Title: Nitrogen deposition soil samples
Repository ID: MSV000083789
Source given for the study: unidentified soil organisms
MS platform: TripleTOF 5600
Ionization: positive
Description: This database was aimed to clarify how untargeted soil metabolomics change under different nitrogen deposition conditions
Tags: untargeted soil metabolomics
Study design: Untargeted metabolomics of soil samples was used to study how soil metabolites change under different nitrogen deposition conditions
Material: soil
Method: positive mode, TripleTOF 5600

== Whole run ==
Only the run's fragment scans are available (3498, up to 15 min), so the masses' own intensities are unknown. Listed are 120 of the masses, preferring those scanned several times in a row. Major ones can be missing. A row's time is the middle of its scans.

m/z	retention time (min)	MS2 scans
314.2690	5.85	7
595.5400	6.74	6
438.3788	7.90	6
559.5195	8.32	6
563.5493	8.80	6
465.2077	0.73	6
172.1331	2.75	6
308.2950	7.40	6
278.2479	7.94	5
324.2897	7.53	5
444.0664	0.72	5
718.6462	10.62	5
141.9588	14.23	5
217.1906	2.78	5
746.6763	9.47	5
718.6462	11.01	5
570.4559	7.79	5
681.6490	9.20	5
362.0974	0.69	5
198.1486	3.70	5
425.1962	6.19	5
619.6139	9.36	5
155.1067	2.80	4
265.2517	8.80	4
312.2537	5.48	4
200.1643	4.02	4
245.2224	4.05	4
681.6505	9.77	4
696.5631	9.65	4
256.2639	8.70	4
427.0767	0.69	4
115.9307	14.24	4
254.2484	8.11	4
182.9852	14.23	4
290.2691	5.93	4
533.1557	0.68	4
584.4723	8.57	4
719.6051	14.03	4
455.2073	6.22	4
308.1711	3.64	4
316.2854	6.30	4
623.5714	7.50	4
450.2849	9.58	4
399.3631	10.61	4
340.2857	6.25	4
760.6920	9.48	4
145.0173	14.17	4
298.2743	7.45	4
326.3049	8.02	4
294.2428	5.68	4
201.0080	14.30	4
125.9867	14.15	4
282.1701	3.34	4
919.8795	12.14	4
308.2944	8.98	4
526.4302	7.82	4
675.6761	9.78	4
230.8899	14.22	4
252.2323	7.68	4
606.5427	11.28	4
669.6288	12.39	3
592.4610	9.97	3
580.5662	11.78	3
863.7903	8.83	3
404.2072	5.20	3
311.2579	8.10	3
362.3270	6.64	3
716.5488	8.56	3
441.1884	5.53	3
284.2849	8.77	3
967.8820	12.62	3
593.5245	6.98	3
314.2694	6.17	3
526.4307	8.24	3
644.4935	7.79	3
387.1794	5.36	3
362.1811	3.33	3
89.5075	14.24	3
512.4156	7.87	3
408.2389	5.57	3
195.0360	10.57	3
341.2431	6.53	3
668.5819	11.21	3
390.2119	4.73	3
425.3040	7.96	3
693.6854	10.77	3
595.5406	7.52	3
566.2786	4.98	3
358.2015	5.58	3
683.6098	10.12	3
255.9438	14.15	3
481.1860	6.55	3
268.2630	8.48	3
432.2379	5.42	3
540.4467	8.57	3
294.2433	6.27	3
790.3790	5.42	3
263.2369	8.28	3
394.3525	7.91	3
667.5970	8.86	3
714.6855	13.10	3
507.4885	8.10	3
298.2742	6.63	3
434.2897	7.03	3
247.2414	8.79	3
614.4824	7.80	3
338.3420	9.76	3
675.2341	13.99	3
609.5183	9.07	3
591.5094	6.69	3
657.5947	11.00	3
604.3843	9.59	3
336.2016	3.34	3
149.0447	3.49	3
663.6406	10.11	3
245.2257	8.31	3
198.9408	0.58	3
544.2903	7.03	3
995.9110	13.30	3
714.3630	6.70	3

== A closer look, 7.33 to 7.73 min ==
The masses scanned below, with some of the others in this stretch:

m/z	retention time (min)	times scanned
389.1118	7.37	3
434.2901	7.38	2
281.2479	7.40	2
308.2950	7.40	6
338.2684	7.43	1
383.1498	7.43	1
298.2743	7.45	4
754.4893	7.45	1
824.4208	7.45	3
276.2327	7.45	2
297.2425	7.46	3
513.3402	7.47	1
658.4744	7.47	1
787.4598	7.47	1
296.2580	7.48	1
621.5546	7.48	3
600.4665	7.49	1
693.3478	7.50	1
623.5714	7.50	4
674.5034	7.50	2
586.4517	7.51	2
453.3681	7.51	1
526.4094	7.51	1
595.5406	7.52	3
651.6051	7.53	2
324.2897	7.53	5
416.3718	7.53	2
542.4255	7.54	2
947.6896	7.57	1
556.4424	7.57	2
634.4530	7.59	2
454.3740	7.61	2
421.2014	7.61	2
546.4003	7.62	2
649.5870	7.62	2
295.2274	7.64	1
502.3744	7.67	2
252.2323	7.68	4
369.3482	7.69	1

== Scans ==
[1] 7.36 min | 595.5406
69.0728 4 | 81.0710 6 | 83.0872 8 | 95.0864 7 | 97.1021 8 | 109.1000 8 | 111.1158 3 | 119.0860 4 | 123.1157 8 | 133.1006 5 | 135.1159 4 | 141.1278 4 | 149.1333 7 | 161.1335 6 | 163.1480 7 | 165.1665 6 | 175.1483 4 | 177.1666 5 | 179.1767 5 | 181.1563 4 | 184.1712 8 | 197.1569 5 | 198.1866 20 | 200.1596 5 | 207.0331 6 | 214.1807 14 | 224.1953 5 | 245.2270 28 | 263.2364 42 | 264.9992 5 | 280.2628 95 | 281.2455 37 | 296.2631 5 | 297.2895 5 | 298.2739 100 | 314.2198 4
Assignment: The ion is C36H71N2O4+. Confidence 0.99.
Peak formulas, by exact mass:
- 81.0710 C6H9+
- 83.0872 C6H11+
- 95.0864 C7H11+
- 97.1021 C7H13+
- 109.1000 C8H13+
- 119.0860 C9H11+
- 123.1157 C9H15+
- 133.1006 C10H13+
- 149.1333 C11H17+
- 161.1335 C12H17+
- 163.1480 C12H19+
- 175.1483 C13H19+
- 184.1712 C11H22NO+
- 198.1866 C12H24NO+
- 214.1807 C12H24NO2+
- 245.2270 C18H29+
- 263.2364 C18H31O+
- 280.2628 C18H34NO+
- 281.2455 C18H33O2+
- 297.2895 C18H37N2O+
- 298.2739 C18H36NO2+

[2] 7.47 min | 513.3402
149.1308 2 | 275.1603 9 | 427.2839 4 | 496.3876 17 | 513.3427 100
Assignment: The ion is C26H50NaO8+. This ion alone may not settle the call.

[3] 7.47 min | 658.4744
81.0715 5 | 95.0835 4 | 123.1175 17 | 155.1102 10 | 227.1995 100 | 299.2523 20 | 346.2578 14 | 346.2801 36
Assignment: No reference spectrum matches. No confident formula. Low-mass fragments fit 123.1175 C9H15+, 81.0715 C6H9+.

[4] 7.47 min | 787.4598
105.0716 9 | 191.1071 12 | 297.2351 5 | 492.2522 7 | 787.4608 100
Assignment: C39H72KO13+; most likely C39H72O13 as [M+K]+. No structure assigned. This ion alone may not settle the call. Confidence 0.71.
Peak formulas, by exact mass:
- 105.0716 C8H9+
- 191.1071 C12H15O2+
- 787.4608 C39H72KO13+ precursor

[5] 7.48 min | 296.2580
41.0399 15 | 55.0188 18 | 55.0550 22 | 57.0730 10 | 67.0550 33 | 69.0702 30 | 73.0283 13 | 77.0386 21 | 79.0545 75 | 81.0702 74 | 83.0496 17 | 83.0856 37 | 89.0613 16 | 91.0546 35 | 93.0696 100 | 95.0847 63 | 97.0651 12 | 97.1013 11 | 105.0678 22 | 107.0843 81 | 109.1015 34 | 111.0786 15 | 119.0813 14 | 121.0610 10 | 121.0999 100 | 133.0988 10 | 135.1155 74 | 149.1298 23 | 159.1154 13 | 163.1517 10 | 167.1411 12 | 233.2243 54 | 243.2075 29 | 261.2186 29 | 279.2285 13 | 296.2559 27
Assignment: The ion is C18H34NO2+. Confidence 0.98.
Peak formulas, by exact mass:
- 41.0399 C3H5+
- 55.0188 C3H3O+
- 55.0550 C4H7+
- 67.0550 C5H7+
- 69.0702 C5H9+
- 73.0283 C3H5O2+
- 77.0386 C6H5+
- 79.0545 C6H7+
- 81.0702 C6H9+
- 83.0496 C5H7O+
- 83.0856 C6H11+
- 91.0546 C7H7+
- 93.0696 C7H9+
- 95.0847 C7H11+
- 97.0651 C6H9O+ (loss of C12H25NO)
- 97.1013 C7H13+ (loss of C11H21NO2)
- 107.0843 C8H11+ (loss of C10H23NO2)
- 109.1015 C8H13+ (loss of C10H21NO2)
- 121.0999 C9H13+ (loss of C9H21NO2)
- 135.1155 C10H15+ (loss of C8H19NO2)
- 159.1154 C12H15+
- 296.2559 C18H34NO2+ precursor

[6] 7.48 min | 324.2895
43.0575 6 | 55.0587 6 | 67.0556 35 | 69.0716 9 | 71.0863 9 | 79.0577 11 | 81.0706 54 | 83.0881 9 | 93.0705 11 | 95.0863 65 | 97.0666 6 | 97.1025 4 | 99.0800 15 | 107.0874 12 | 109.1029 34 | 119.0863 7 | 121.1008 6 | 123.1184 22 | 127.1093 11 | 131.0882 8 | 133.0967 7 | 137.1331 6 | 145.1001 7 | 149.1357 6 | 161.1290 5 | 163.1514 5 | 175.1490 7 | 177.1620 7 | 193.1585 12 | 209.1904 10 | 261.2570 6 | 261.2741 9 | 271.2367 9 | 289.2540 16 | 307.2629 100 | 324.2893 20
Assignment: The ion is C20H38NO2+. Confidence 1.00.
Peak formulas, by exact mass:
- 67.0556 C5H7+
- 69.0716 C5H9+
- 71.0863 C5H11+
- 81.0706 C6H9+
- 93.0705 C7H9+
- 95.0863 C7H11+
- 97.0666 C6H9O+
- 97.1025 C7H13+
- 99.0800 C6H11O+
- 109.1029 C8H13+
- 119.0863 C9H11+
- 121.1008 C9H13+
- 123.1184 C9H15+
- 137.1331 C10H17+ (loss of C10H21NO2)
- 145.1001 C11H13+
- 175.1490 C13H19+
- 193.1585 C13H21O+ (loss of C7H17NO)
- 209.1904 C14H25O+ (loss of C6H13NO)
- 261.2570 C19H33+ (loss of CH5NO2)
- 289.2540 C20H33O+ (loss of H2O + NH3)
- 307.2629 C20H35O2+ (loss of NH3)
- 324.2893 C20H38NO2+ precursor

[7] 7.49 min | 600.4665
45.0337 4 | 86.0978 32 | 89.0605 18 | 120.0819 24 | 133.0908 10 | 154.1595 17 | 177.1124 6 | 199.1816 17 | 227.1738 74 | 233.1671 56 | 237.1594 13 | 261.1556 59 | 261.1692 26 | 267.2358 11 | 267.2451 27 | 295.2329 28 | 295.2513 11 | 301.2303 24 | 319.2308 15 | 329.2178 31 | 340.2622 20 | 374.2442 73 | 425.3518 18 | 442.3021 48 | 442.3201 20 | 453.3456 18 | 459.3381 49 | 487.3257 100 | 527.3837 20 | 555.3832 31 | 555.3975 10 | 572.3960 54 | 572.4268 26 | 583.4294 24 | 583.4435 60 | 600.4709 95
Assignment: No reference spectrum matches. No confident formula. Neutral losses: NH3 to 583.4435. Low-mass fragments fit 154.1595 C10H20N+, 89.0605 C4H9O2+, 86.0978 C5H12N+.

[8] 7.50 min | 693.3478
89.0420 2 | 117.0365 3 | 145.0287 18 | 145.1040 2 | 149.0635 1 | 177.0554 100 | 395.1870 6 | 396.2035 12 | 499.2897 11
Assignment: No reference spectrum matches. Formula candidates: C33H57O13S+ 0.12.

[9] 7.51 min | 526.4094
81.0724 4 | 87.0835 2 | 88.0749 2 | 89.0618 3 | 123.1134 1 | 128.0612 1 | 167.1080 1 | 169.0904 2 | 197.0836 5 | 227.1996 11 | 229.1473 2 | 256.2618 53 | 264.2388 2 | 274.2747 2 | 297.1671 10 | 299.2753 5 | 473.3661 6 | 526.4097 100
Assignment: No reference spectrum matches. Formula candidates: C30H56NO6+ 0.47.

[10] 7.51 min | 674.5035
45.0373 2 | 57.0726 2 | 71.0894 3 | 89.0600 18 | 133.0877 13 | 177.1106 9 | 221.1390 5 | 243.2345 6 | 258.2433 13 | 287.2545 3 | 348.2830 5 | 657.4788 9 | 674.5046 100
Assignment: The ion is C33H72NO12+. Confidence 0.98.
Peak formulas, by exact mass:
- 89.0600 C4H9O2+
- 133.0877 C6H13O3+
- 177.1106 C8H17O4+
- 221.1390 C10H21O5+
- 243.2345 C15H31O2+
- 258.2433 C15H32NO2+
- 657.4788 C33H69O12+ (loss of NH3)
- 674.5046 C33H72NO12+ precursor

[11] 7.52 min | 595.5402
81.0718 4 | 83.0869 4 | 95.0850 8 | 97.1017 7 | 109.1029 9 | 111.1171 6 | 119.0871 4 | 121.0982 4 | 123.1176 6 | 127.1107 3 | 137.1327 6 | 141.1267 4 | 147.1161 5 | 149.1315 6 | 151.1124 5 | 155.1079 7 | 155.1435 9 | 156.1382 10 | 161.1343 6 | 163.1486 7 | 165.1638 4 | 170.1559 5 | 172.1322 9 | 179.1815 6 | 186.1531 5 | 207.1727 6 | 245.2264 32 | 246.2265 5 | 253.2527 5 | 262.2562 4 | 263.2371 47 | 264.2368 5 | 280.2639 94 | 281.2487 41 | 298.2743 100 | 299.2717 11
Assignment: The ion is C36H71N2O4+. Confidence 0.99.
Peak formulas, by exact mass:
- 83.0869 C6H11+
- 95.0850 C7H11+
- 97.1017 C7H13+
- 109.1029 C8H13+
- 111.1171 C8H15+
- 123.1176 C9H15+
- 137.1327 C10H17+
- 147.1161 C11H15+
- 149.1315 C11H17+
- 151.1124 C10H15O+
- 155.1079 C9H15O2+
- 155.1435 C10H19O+
- 156.1382 C9H18NO+
- 161.1343 C12H17+
- 163.1486 C12H19+
- 170.1559 C10H20NO+
- 172.1322 C9H18NO2+
- 179.1815 C13H23+
- 245.2264 C18H29+
- 253.2527 C17H33O+
- 263.2371 C18H31O+
- 280.2639 C18H34NO+
- 281.2487 C18H33O2+
- 298.2743 C18H36NO2+

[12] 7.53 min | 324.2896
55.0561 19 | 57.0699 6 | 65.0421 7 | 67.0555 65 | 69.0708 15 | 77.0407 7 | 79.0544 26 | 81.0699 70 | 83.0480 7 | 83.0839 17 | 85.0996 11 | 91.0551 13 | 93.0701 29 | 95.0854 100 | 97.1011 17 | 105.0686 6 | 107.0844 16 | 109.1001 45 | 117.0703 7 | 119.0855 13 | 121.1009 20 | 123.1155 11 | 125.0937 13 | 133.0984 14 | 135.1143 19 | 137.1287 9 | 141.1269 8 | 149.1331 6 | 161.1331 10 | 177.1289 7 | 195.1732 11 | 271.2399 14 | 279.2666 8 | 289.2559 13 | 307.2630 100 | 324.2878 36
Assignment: The ion is C20H38NO2+. Confidence 1.00.
Peak formulas, by exact mass:
- 57.0699 C4H9+
- 67.0555 C5H7+
- 69.0708 C5H9+
- 79.0544 C6H7+
- 81.0699 C6H9+
- 83.0480 C5H7O+
- 91.0551 C7H7+
- 93.0701 C7H9+
- 95.0854 C7H11+
- 97.1011 C7H13+
- 105.0686 C8H9+
- 107.0844 C8H11+
- 109.1001 C8H13+
- 117.0703 C9H9+
- 119.0855 C9H11+
- 121.1009 C9H13+
- 123.1155 C9H15+
- 141.1269 C9H17O+ (loss of C11H21NO)
- 149.1331 C11H17+ (loss of C9H21NO2)
- 161.1331 C12H17+
- 177.1289 C12H17O+
- 195.1732 C13H23O+ (loss of C7H15NO)
- 271.2399 C20H31+ (loss of 2 H2O + NH3)
- 279.2666 C19H35O+ (loss of CH3NO)
- 289.2559 C20H33O+ (loss of H2O + NH3)
- 307.2630 C20H35O2+ (loss of NH3)
- 324.2878 C20H38NO2+ precursor

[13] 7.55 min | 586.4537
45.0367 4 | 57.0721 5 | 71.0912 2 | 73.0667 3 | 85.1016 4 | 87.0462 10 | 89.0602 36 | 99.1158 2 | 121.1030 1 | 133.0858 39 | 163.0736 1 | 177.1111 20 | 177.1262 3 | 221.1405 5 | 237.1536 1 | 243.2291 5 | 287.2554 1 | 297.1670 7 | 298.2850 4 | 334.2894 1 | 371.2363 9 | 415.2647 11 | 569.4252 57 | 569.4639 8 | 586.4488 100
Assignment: C29H64NO10+; most likely C29H60O10 as [M+NH4]+. No structure assigned. Confidence 0.92.
Peak formulas, by exact mass:
- 85.1016 C6H13+
- 89.0602 C4H9O2+
- 133.0858 C6H13O3+
- 177.1111 C8H17O4+
- 177.1262 C12H17O+
- 221.1405 C10H21O5+
- 569.4252 C29H61O10+ (loss of NH3)
- 586.4488 C29H64NO10+ precursor
Ranked candidates for C29H60O10 [M+NH4]+:
- CCCCCCCCCCCOCCOCCOCCOCCOCCOCCOCCOCCOCCO 49%
- none of these 51%

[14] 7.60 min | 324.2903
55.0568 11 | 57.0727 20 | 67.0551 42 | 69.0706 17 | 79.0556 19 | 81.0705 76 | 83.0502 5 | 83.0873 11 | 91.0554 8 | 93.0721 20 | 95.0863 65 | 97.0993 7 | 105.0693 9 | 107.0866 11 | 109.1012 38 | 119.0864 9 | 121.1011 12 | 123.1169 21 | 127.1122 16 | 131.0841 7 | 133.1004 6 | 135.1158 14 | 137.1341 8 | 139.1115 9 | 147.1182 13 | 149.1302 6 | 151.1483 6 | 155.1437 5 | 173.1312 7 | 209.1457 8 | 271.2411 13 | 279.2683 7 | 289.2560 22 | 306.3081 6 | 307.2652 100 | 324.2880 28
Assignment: The ion is C20H38NO2+. Confidence 1.00.
Peak formulas, by exact mass:
- 67.0551 C5H7+
- 69.0706 C5H9+
- 79.0556 C6H7+
- 81.0705 C6H9+
- 83.0502 C5H7O+
- 91.0554 C7H7+
- 95.0863 C7H11+
- 105.0693 C8H9+
- 107.0866 C8H11+
- 109.1012 C8H13+
- 119.0864 C9H11+
- 121.1011 C9H13+
- 123.1169 C9H15+
- 127.1122 C8H15O+ (loss of C12H23NO)
- 131.0841 C10H11+
- 133.1004 C10H13+
- 135.1158 C10H15+ (loss of C10H23NO2)
- 137.1341 C10H17+ (loss of C10H21NO2)
- 139.1115 C9H15O+ (loss of C11H23NO)
- 147.1182 C11H15+
- 151.1483 C11H19+ (loss of C9H19NO2)
- 155.1437 C10H19O+ (loss of C10H19NO)
- 173.1312 C13H17+
- 271.2411 C20H31+ (loss of 2 H2O + NH3)
- 279.2683 C19H35O+ (loss of CH3NO)
- 307.2652 C20H35O2+ (loss of NH3)
- 324.2880 C20H38NO2+ precursor

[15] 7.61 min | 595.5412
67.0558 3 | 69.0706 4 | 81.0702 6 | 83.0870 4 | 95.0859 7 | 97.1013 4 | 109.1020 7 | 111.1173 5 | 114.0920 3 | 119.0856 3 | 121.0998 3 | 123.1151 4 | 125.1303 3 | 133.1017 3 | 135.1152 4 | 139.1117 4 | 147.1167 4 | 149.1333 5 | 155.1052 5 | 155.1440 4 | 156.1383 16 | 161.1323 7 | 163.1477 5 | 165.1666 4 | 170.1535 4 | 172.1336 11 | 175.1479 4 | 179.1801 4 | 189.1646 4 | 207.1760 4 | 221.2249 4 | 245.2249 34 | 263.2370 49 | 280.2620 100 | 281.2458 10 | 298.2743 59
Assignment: The ion is C36H71N2O4+. Confidence 0.99.
Peak formulas, by exact mass:
- 81.0702 C6H9+
- 95.0859 C7H11+
- 97.1013 C7H13+
- 109.1020 C8H13+
- 111.1173 C8H15+
- 149.1333 C11H17+
- 155.1440 C10H19O+
- 156.1383 C9H18NO+
- 161.1323 C12H17+
- 163.1477 C12H19+
- 170.1535 C10H20NO+
- 172.1336 C9H18NO2+
- 175.1479 C13H19+
- 263.2370 C18H31O+
- 280.2620 C18H34NO+
- 281.2458 C18H33O2+
- 298.2743 C18H36NO2+

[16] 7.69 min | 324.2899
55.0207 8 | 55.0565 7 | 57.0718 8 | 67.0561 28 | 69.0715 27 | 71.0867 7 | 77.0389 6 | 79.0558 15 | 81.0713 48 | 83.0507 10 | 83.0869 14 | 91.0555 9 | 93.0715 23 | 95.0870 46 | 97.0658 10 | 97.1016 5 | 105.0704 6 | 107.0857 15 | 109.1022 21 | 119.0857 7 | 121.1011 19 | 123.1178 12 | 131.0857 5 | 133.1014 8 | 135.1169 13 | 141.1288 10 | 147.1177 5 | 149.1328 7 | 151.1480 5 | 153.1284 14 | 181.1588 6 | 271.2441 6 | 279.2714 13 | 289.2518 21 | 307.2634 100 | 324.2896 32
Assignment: The ion is C20H38NO2+. Confidence 1.00.
Peak formulas, by exact mass:
- 69.0715 C5H9+
- 71.0867 C5H11+
- 77.0389 C6H5+
- 79.0558 C6H7+
- 81.0713 C6H9+
- 83.0507 C5H7O+
- 83.0869 C6H11+
- 91.0555 C7H7+
- 93.0715 C7H9+
- 95.0870 C7H11+
- 97.0658 C6H9O+
- 97.1016 C7H13+
- 105.0704 C8H9+
- 107.0857 C8H11+
- 109.1022 C8H13+
- 119.0857 C9H11+
- 121.1011 C9H13+
- 123.1178 C9H15+
- 131.0857 C10H11+
- 133.1014 C10H13+
- 135.1169 C10H15+ (loss of C10H23NO2)
- 141.1288 C9H17O+ (loss of C11H21NO)
- 147.1177 C11H15+
- 149.1328 C11H17+ (loss of C9H21NO2)
- 151.1480 C11H19+ (loss of C9H19NO2)
- 153.1284 C10H17O+ (loss of C10H21NO)
- 181.1588 C12H21O+ (loss of C8H17NO)
- 271.2441 C20H31+ (loss of 2 H2O + NH3)
- 279.2714 C19H35O+ (loss of CH3NO)
- 289.2518 C20H33O+ (loss of H2O + NH3)
- 307.2634 C20H35O2+ (loss of NH3)
- 324.2896 C20H38NO2+ precursor

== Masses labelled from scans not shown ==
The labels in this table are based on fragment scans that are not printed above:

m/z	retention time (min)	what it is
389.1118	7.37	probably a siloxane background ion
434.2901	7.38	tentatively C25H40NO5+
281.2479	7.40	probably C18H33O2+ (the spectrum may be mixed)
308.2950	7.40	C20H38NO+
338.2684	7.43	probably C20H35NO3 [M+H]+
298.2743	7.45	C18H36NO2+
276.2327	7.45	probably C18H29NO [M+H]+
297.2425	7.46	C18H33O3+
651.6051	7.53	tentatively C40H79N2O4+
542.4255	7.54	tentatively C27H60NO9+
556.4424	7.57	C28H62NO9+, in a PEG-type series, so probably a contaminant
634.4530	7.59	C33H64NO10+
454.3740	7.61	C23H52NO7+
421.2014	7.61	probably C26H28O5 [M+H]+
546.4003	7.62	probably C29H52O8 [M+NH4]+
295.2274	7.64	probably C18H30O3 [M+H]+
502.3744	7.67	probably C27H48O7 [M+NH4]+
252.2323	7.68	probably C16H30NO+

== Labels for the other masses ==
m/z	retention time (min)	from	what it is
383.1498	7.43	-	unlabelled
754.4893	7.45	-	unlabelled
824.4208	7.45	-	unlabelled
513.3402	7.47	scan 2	probably C26H50NaO8+
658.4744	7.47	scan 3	unlabelled
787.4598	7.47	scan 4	probably C39H72O13 [M+K]+
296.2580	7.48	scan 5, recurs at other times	C18H34NO2+ (perhaps background, or a peak's tail)
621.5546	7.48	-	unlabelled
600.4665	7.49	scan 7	unlabelled
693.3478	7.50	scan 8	unlabelled
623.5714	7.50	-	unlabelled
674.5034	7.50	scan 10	C33H72NO12+
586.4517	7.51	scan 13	probably C29H60O10 [M+NH4]+
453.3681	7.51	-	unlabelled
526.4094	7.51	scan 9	unlabelled
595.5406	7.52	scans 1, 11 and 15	C36H71N2O4+
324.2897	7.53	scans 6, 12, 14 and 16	C20H38NO2+
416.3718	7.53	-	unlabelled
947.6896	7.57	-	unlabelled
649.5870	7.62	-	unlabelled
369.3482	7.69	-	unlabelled